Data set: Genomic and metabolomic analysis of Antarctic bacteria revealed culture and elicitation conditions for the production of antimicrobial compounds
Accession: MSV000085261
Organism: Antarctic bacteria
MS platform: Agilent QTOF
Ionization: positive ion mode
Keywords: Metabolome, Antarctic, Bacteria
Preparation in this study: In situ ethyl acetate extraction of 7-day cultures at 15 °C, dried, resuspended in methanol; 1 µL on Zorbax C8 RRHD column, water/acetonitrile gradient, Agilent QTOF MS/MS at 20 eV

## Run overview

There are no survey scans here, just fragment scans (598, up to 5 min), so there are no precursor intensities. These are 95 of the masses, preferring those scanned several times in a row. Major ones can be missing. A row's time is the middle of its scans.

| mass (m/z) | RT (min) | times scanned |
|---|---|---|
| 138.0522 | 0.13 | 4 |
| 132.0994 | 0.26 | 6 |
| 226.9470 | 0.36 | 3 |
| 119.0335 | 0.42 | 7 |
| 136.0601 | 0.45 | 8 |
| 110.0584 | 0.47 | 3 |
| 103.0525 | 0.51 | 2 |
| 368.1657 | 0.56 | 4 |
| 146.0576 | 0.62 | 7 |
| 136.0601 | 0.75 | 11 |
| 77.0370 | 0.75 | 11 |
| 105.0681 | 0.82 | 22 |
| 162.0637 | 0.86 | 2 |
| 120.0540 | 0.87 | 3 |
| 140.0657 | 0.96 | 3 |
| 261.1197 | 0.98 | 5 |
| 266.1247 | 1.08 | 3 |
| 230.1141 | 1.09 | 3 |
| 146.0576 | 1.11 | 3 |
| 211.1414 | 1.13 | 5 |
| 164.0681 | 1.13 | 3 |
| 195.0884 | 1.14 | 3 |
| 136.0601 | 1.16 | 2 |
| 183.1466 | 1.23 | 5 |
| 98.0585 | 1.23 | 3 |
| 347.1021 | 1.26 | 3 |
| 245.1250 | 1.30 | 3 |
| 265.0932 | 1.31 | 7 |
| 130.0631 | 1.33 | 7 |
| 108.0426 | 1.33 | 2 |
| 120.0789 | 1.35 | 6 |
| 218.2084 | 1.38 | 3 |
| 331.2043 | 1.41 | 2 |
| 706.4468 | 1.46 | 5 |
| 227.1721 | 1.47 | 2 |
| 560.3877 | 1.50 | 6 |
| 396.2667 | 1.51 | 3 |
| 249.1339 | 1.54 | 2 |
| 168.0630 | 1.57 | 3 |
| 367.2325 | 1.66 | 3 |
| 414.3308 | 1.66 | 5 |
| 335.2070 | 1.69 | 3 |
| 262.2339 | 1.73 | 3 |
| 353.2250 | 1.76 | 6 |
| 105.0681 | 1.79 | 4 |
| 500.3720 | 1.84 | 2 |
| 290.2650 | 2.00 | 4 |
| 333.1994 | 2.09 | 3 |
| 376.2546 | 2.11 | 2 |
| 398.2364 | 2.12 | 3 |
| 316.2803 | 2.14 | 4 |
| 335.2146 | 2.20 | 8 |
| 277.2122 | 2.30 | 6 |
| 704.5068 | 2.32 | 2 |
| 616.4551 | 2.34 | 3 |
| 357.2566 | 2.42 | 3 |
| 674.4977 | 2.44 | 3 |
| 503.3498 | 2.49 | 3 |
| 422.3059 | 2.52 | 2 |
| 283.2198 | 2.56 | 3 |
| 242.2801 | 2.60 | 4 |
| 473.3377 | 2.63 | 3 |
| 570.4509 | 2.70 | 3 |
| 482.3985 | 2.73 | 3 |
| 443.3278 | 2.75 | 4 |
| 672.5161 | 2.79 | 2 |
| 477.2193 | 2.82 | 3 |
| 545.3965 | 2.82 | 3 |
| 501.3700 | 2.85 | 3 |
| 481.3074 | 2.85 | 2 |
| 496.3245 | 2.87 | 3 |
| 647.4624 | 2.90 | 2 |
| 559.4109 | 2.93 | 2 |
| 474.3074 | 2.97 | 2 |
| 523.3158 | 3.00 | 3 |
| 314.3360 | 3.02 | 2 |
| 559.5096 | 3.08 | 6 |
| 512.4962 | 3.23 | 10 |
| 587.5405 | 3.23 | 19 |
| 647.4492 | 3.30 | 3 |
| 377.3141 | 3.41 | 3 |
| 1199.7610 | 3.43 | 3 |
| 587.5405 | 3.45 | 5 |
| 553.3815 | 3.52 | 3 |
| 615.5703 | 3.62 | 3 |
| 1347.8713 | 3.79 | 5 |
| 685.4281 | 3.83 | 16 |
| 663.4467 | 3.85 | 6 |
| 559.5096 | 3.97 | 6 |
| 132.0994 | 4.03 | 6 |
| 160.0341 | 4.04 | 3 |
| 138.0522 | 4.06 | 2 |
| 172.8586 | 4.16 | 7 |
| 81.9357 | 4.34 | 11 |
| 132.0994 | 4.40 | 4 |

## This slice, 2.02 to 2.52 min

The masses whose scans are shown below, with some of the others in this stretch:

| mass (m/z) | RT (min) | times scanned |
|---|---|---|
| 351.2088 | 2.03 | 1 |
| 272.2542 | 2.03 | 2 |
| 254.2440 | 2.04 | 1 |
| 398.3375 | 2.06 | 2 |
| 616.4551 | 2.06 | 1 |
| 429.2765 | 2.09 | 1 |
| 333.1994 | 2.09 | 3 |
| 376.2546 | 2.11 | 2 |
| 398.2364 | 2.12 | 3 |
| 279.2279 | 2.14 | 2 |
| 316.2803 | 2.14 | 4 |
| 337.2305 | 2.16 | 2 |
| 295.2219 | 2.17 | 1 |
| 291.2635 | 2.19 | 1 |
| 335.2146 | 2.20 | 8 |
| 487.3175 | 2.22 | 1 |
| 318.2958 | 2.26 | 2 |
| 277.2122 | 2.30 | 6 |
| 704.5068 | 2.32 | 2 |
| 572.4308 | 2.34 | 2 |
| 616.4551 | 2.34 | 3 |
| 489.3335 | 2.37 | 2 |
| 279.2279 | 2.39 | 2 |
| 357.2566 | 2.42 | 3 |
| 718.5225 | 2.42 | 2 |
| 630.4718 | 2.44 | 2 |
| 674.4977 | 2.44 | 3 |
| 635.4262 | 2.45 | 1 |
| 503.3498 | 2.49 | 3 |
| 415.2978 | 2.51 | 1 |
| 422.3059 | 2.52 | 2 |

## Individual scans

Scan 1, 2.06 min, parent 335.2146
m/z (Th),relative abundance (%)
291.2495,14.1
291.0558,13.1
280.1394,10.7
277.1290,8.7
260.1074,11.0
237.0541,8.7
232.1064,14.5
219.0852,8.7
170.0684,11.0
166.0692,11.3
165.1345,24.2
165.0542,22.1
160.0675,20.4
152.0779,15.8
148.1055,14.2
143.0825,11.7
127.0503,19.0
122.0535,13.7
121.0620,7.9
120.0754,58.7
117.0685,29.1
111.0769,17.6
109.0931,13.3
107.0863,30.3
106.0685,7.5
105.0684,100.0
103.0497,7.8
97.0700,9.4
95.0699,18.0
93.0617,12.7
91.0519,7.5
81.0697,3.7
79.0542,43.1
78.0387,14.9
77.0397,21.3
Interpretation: Fragments with one fitting formula: 107.0863 C8H11+, 79.0542 C6H7+.

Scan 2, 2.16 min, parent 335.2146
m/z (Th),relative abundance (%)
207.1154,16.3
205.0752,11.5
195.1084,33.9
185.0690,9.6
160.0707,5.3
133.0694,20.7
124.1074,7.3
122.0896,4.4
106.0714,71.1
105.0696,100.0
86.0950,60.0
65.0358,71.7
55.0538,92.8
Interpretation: Fragments with one fitting formula: 86.0950 C5H12N+, 55.0538 C4H7+. Often a marker: 86.0950 (leucine or isoleucine immonium); isomers are possible.

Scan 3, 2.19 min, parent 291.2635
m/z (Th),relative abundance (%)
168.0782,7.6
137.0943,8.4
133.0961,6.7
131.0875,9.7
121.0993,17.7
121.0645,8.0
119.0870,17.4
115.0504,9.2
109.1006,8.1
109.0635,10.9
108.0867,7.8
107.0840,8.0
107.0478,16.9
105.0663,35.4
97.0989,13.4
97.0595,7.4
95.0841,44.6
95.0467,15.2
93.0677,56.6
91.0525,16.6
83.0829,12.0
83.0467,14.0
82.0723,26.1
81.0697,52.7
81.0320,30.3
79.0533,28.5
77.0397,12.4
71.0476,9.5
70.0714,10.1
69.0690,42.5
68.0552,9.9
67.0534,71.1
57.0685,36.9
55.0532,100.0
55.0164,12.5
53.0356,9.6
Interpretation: Tentative composition C18H36NaO+. Another ion of the same compound would help confirm this.

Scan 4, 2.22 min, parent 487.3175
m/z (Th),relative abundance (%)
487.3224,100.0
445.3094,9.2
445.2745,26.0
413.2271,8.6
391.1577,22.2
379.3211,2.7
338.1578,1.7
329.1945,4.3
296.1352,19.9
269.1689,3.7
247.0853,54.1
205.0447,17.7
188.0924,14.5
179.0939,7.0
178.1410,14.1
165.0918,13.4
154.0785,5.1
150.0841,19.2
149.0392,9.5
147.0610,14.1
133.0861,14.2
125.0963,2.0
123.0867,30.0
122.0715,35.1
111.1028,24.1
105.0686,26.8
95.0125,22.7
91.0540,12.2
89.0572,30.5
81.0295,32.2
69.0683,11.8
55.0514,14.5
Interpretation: Mass differences fit C2H2O to 445.3094, C3H6 to 445.2745. Fragments with one fitting formula: 69.0683 C5H9+.

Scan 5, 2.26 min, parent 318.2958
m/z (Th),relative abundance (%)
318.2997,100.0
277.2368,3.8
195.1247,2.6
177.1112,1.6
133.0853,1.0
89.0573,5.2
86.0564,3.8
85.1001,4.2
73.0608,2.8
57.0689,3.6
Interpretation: Tentative composition C18H40NO3+. This scan alone may not settle the call.

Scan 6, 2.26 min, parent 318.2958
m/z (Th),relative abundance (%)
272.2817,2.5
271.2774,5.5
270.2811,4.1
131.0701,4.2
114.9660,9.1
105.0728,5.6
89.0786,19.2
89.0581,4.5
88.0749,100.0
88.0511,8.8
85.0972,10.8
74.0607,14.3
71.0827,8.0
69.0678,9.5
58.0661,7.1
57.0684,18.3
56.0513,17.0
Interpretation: Tentative composition C18H40NO3+. This scan alone may not settle the call.

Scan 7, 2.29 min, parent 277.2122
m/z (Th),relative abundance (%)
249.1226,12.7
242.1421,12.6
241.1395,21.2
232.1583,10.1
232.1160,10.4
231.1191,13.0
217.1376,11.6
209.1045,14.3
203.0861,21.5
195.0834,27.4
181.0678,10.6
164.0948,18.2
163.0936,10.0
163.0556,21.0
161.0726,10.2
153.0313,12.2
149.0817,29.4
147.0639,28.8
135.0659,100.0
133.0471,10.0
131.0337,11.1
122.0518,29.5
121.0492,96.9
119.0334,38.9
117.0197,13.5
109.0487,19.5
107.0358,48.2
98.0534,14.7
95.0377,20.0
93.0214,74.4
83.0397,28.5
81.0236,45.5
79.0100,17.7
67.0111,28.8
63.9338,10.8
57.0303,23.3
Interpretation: Tentative formulas, best first: C13H29N2O4+, score 0.11.

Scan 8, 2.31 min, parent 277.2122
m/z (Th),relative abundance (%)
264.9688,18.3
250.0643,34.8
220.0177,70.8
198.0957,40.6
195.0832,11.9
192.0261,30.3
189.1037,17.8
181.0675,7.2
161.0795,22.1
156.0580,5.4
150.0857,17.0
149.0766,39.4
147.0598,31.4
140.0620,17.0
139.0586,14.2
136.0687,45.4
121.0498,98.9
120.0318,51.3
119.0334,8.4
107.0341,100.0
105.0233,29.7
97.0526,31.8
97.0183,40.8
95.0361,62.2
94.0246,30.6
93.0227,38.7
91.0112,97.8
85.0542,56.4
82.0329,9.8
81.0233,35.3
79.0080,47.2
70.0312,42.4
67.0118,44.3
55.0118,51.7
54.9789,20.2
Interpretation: Tentative composition C18H29O2+. This scan alone may not settle the call. Some main peaks are unassigned, so the spectrum may be mixed.

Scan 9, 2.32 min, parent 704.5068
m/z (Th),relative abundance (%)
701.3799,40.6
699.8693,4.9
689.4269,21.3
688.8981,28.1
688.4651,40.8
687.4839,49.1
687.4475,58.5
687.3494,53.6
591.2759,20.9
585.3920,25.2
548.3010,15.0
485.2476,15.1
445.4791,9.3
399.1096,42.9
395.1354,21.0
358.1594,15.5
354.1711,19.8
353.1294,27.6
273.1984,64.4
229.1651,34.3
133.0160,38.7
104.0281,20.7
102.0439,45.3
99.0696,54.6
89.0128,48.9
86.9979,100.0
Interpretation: Tentative composition C34H74NO13+. This scan alone may not settle the call.

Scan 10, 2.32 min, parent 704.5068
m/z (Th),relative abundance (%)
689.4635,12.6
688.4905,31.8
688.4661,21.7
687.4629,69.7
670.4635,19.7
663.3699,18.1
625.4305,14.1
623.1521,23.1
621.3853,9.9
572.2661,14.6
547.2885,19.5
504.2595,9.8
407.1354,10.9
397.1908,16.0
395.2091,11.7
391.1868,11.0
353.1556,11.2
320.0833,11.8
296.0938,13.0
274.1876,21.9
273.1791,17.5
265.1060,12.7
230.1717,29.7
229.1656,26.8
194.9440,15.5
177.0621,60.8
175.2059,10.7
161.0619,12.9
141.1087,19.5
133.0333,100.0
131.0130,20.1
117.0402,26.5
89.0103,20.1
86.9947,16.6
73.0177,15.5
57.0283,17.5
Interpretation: Tentative composition C34H74NO13+. This scan alone may not settle the call.

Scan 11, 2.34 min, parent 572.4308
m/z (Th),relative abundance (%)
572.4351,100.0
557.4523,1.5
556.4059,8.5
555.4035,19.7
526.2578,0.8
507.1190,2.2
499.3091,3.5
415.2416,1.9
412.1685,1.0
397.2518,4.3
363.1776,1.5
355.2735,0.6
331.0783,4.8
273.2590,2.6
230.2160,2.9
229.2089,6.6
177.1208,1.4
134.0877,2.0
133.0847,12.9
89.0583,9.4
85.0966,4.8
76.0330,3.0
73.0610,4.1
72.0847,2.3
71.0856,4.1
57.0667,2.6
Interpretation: Composition C28H62NO10+; not identified further. This scan alone may not settle the call.

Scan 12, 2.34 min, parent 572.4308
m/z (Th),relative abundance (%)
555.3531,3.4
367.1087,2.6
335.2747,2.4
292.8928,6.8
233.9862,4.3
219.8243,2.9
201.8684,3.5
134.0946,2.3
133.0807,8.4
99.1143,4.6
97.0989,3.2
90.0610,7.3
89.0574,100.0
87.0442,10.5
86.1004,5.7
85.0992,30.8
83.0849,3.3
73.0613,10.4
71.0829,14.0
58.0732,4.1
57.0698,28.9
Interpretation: Composition C28H62NO10+; not identified further. This scan alone may not settle the call. Some main peaks are unassigned, so the spectrum may be mixed.

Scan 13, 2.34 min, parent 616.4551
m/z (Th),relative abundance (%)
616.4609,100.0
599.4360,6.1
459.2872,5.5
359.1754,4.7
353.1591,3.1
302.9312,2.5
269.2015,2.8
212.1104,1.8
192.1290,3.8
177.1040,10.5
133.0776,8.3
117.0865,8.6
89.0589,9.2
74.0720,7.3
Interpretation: Composition C30H66NO11+; not identified further. This scan alone may not settle the call.

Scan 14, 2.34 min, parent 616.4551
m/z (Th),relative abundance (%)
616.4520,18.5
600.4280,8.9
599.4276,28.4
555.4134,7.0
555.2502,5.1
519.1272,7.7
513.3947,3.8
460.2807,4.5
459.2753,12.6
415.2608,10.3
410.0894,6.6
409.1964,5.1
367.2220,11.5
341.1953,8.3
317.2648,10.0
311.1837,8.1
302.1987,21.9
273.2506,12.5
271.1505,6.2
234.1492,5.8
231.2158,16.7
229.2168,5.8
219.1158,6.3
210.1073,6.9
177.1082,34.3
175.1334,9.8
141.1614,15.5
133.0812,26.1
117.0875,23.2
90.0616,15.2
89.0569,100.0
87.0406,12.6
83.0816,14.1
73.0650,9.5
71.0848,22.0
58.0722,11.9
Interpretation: Composition C30H66NO11+; not identified further. This scan alone may not settle the call. Some main peaks are unassigned, so the spectrum may be mixed.

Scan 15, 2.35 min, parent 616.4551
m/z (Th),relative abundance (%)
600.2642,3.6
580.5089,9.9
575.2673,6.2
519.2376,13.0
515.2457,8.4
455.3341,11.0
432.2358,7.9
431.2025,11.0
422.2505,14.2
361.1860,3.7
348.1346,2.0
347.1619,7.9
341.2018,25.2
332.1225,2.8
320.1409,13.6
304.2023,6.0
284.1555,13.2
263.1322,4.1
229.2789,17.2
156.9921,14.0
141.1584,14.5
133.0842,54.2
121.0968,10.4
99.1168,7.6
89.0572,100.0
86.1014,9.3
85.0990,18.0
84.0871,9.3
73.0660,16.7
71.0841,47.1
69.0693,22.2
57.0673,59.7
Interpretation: Tentative composition C30H66NO11+. This scan alone may not settle the call. Some main peaks are unassigned, so the spectrum may be mixed.

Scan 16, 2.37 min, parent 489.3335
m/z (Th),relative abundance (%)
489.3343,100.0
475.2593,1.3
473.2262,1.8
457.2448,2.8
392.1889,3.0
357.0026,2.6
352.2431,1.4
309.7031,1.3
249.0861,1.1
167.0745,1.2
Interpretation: Composition C24H50NaO8+; not identified further. Another ion of the same compound would help confirm this.

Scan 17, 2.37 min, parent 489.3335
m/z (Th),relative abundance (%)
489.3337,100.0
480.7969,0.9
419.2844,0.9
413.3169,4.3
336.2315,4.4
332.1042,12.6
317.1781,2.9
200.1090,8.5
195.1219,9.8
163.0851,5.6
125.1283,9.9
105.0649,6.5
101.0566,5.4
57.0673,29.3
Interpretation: Tentative composition C24H50NaO8+. Another ion of the same compound would help confirm this.

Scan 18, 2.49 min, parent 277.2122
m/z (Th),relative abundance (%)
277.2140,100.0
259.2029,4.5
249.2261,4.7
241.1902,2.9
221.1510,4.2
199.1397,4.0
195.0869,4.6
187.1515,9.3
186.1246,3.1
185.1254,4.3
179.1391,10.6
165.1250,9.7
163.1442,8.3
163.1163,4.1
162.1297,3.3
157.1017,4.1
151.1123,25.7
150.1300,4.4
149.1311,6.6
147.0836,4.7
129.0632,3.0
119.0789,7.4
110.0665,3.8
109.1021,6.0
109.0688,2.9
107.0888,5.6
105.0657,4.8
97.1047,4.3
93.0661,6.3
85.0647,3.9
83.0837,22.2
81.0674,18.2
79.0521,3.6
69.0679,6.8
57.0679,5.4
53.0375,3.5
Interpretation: Tentative composition C18H29O2+. This scan alone may not settle the call.

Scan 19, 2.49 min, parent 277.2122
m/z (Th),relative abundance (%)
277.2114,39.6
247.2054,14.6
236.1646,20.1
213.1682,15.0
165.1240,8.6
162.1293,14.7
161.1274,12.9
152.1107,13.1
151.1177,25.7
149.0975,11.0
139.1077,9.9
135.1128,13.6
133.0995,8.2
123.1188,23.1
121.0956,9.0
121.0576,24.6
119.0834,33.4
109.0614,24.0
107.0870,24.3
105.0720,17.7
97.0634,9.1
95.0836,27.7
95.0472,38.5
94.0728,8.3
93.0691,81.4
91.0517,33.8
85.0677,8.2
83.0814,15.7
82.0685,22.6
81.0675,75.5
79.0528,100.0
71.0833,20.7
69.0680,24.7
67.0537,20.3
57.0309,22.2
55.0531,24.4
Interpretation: Tentative composition C18H29O2+. This scan alone may not settle the call. Some main peaks are unassigned, so the spectrum may be mixed.

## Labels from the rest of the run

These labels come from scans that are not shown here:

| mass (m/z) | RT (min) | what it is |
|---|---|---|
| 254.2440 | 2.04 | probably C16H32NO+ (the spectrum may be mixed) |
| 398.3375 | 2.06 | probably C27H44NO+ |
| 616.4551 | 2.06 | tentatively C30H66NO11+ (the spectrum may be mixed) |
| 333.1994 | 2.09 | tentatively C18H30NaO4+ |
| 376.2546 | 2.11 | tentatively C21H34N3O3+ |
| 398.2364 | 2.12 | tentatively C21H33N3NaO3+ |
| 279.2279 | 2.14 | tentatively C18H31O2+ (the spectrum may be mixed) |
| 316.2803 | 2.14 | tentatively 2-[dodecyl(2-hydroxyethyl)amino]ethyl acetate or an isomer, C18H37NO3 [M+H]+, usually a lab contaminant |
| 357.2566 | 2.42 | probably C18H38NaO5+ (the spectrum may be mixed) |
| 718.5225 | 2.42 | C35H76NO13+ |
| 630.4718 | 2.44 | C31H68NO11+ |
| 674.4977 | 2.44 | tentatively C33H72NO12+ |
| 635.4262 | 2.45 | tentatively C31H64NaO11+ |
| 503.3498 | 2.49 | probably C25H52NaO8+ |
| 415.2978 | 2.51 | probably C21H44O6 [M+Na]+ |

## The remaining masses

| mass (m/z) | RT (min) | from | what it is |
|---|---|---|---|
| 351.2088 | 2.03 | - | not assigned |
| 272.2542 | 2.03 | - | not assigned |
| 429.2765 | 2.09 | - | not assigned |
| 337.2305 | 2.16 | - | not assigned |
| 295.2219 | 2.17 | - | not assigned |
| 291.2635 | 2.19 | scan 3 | tentatively C18H36NaO+ |
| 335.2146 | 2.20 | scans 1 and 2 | not assigned |
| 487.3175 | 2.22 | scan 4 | not assigned |
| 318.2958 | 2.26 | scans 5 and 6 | tentatively C18H40NO3+ |
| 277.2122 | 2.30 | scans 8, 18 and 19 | tentatively C18H29O2+ (the spectrum may be mixed) |
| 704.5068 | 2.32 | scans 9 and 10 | tentatively C34H74NO13+ |
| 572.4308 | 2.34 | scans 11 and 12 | probably C28H62NO10+ |
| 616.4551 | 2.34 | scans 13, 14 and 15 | probably C30H66NO11+ |
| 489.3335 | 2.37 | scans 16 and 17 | probably C24H50NaO8+ |
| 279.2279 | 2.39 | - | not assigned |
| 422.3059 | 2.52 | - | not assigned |